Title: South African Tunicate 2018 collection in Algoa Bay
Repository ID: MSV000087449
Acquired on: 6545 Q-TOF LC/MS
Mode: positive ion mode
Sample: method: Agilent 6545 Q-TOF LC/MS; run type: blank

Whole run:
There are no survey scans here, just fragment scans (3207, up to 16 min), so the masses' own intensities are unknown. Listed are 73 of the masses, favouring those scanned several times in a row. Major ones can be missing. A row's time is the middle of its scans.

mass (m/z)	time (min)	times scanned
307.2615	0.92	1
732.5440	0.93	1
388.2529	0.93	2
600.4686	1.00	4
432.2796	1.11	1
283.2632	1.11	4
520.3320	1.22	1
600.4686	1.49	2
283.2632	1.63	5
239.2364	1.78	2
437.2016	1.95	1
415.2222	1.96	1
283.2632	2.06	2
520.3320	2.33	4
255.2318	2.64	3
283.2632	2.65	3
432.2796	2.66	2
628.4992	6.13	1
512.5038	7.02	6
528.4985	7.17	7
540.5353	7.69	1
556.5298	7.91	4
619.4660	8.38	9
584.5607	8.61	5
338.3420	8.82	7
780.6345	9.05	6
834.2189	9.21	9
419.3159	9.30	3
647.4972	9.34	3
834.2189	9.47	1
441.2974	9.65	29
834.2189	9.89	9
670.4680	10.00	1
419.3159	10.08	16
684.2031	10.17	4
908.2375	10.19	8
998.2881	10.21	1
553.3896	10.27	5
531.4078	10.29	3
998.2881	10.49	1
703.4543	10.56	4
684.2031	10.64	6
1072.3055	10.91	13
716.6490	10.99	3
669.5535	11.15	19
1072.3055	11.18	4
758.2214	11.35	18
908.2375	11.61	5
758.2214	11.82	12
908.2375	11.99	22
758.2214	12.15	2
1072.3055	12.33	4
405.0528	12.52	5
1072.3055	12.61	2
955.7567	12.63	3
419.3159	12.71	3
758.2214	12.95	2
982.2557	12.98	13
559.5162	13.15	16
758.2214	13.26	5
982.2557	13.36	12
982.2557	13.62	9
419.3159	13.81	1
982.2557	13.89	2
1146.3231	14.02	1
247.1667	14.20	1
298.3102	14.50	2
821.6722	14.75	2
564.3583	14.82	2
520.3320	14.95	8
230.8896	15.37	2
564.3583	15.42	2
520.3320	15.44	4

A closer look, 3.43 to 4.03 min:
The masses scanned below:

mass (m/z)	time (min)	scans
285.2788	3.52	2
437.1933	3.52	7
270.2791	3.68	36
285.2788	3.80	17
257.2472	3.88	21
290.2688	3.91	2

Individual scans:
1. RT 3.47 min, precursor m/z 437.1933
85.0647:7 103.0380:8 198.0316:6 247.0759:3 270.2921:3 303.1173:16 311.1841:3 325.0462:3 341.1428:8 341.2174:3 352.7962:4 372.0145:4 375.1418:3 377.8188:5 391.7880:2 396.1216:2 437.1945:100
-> Tentative composition C24H30NaO6+. A better scan would help confirm this.

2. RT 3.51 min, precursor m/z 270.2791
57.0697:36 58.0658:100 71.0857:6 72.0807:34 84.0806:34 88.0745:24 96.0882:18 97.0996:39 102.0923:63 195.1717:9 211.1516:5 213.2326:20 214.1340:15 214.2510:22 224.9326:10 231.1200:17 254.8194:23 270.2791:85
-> The ion is C17H36NO+.
Structure candidates, most likely first: 0.11 dodecyl-dimethyl-(oxiran-2-ylmethyl)azanium, CCCCCCCCCCCC[N+](C)(C)CC1CO1 as [M]+; 0.04 4-tridecylmorpholine, CCCCCCCCCCCCCN1CCOCC1 as [M+H]+; 0.85 none of these
Peak assignments: 270.2791 C17H36NO+ (precursor); 102.0923 C5H12NO+; 84.0806 C5H10N+; 72.0807 C4H10N+; 71.0857 C5H11+; 58.0658 C3H8N+; 57.0697 C4H9+

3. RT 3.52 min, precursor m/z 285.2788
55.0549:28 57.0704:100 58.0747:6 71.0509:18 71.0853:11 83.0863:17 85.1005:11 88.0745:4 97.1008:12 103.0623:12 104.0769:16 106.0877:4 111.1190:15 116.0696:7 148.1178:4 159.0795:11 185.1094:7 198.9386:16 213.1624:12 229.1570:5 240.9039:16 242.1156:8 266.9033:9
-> C18H37O2+; most likely C18H36O2 as [M+H]+. No structure assigned.
Structure candidates for C18H36O2 [M+H]+, most likely first: 0.32 stearic acid, CCCCCCCCCCCCCCCCCC(=O)O; 0.04 Palmityl acetate, CCCCCCCCCCCCCCCCOC(C)=O; 0.64 none of these
Peak assignments: 97.1008 C7H13+; 85.1005 C6H13+; 83.0863 C6H11+; 71.0853 C5H11+; 57.0704 C4H9+; 55.0549 C4H7+

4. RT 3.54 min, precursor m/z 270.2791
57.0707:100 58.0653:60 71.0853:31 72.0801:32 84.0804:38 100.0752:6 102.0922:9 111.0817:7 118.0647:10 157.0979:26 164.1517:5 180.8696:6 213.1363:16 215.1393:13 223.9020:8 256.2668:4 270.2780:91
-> The ion is C17H36NO+.
Peak assignments: 270.2780 C17H36NO+ (precursor); 102.0922 C5H12NO+; 100.0752 C5H10NO+; 84.0804 C5H10N+; 72.0801 C4H10N+; 71.0853 C5H11+; 58.0653 C3H8N+; 57.0707 C4H9+

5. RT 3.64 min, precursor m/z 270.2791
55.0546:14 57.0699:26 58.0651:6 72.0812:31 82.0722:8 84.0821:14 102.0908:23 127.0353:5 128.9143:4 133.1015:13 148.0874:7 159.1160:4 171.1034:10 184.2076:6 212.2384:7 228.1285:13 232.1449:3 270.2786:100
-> The ion is C17H36NO+.
Peak assignments: 270.2786 C17H36NO+ (precursor); 102.0908 C5H12NO+; 72.0812 C4H10N+; 58.0651 C3H8N+; 57.0699 C4H9+; 55.0546 C4H7+

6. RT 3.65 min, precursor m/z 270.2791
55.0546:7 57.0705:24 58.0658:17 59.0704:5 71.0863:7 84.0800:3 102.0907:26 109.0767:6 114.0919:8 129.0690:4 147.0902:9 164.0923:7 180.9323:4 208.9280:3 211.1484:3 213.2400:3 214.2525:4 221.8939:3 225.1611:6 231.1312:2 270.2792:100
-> C17H36NO+; most likely C17H35NO as [M+H]+. No structure assigned.
Structure candidates for C17H35NO [M+H]+, most likely first: 0.38 4-tridecylmorpholine, CCCCCCCCCCCCCN1CCOCC1; 0.62 none of these
Peak assignments: 270.2792 C17H36NO+ (precursor); 214.2525 C14H32N+ (loss of C3H4O); 114.0919 C6H12NO+; 102.0907 C5H12NO+; 84.0800 C5H10N+; 71.0863 C5H11+; 58.0658 C3H8N+; 57.0705 C4H9+; 55.0546 C4H7+

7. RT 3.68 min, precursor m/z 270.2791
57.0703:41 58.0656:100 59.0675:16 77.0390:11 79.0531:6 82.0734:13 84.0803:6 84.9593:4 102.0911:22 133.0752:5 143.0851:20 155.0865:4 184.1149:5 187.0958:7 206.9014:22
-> The ion is C17H36NO+.
Peak assignments: 102.0911 C5H12NO+; 84.0803 C5H10N+; 58.0656 C3H8N+; 57.0703 C4H9+

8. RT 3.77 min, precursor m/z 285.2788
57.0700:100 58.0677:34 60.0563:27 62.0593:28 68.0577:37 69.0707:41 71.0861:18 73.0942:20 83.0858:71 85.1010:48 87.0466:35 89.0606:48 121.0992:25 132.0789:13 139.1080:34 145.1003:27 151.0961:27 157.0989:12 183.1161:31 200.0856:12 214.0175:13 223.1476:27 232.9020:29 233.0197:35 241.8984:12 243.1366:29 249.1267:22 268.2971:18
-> The ion is C18H37O2+. Much of the strong signal is not assigned to this ion.

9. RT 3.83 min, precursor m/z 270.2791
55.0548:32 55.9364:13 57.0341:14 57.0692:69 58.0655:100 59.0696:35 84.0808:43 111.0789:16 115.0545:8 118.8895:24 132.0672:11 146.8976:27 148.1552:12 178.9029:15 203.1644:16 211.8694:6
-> The ion is C17H36NO+.
Peak assignments: 84.0808 C5H10N+; 58.0655 C3H8N+; 57.0692 C4H9+; 57.0341 C3H5O+; 55.0548 C4H7+

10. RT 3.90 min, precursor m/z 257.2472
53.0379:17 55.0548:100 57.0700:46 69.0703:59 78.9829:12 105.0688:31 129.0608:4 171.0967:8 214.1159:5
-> The ion is C16H33O2+.
Peak assignments: 69.0703 C5H9+; 57.0700 C4H9+; 55.0548 C4H7+; 53.0379 C4H5+

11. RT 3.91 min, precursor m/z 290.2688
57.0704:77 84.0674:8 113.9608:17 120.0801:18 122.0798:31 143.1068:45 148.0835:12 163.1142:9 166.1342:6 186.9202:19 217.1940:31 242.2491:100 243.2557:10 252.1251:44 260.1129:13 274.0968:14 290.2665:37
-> Tentative composition C16H36NO3+.
Structure candidates for C16H32O3 [M+NH4]+, most likely first: 0.17 hydroxyhexadecanoate, CCCCCCCCCCCCCCC(O)C(=O)O; 0.83 none of these
Peak assignments: 290.2665 C16H36NO3+ (precursor); 242.2491 C15H32NO+ (loss of CH4O2); 143.1068 C8H15O2+; 57.0704 C4H9+

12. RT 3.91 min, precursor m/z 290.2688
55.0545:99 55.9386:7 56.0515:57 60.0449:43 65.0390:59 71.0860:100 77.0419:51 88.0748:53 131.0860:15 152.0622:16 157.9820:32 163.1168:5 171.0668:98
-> Tentative composition C16H36NO3+.
Structure candidates for C16H32O3 [M+NH4]+, most likely first: 0.06 Hexadecanoic acid, 8-hydroxy-, (S)-, CCCCCCCCC(O)CCCCCCC(=O)O; 0.06 CCCCCC(=O)OCCCCCCCCCCO (in silico); 0.03 Jalapinolic acid, CCCCCC(O)CCCCCCCCCC(=O)O; 0.85 none of these
Peak assignments: 88.0748 C4H10NO+; 71.0860 C5H11+; 65.0390 C5H5+; 60.0449 C2H6NO+; 55.0545 C4H7+

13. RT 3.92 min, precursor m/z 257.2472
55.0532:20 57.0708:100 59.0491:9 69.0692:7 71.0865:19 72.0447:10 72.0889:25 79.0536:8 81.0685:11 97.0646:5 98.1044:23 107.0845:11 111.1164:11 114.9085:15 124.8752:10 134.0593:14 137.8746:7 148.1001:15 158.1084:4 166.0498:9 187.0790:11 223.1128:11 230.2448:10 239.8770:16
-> C16H33O2+; most likely C16H32O2 as [M+H]+. No structure assigned.

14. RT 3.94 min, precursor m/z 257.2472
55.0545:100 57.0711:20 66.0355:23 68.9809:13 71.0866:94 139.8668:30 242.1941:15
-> C16H33O2+; most likely C16H32O2 as [M+H]+. No structure assigned.

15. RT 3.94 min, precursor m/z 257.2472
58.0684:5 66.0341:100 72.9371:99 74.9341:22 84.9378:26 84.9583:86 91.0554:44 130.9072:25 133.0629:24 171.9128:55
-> Tentative composition C16H33O2+. Much of the strong signal is not assigned to this ion.

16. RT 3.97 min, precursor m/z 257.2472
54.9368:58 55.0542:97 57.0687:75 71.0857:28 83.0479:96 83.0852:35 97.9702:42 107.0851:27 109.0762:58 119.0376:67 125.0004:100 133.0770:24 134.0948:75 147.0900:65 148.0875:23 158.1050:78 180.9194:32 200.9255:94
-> C16H33O2+; most likely C16H32O2 as [M+H]+. No structure assigned. Much of the strong signal is not assigned to this ion.

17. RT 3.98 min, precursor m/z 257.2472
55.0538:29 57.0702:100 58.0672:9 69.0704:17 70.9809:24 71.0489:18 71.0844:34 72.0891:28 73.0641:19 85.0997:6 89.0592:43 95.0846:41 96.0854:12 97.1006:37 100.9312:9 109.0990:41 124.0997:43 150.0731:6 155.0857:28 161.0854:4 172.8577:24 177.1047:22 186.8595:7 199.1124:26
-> C16H33O2+; most likely C16H32O2 as [M+H]+. No structure assigned.
Structure candidates for C16H32O2 [M+H]+, most likely first: 0.10 Palmitic acid, CCCCCCCCCCCCCCCC(=O)O; 0.90 none of these
Peak assignments: 97.1006 C7H13+; 95.0846 C7H11+; 73.0641 C4H9O+; 71.0489 C4H7O+; 69.0704 C5H9+; 57.0702 C4H9+; 55.0538 C4H7+

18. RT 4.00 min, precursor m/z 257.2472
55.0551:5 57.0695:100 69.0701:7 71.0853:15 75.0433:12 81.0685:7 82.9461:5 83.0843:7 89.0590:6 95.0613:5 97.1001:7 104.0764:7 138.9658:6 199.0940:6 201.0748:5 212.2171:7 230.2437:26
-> C16H33O2+; most likely C16H32O2 as [M+H]+. No structure assigned. Likely class: Fatty Acyls.
Peak assignments: 75.0433 C3H7O2+; 71.0853 C5H11+; 69.0701 C5H9+; 57.0695 C4H9+; 55.0551 C4H7+

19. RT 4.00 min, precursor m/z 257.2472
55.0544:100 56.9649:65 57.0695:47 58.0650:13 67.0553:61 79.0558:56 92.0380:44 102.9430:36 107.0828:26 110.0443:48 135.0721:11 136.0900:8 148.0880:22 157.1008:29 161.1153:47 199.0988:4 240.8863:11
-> C16H33O2+; most likely C16H32O2 as [M+H]+. No structure assigned. Much of the strong signal is not assigned to this ion.

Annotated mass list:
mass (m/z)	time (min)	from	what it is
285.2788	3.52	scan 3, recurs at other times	probably C18H36O2 [M+H]+ (perhaps background, or a peak's tail)
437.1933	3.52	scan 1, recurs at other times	tentatively C24H30NaO6+ (perhaps background, or a peak's tail)
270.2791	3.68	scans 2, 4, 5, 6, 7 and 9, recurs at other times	probably C17H35NO [M+H]+ (perhaps background, or a peak's tail)
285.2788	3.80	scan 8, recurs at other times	probably C18H37O2+ (the spectrum may be mixed) (perhaps background, or a peak's tail)
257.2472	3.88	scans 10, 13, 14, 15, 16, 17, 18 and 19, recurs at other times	probably C16H32O2 [M+H]+ (perhaps background, or a peak's tail)
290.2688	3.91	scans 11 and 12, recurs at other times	tentatively C16H36NO3+ (perhaps background, or a peak's tail)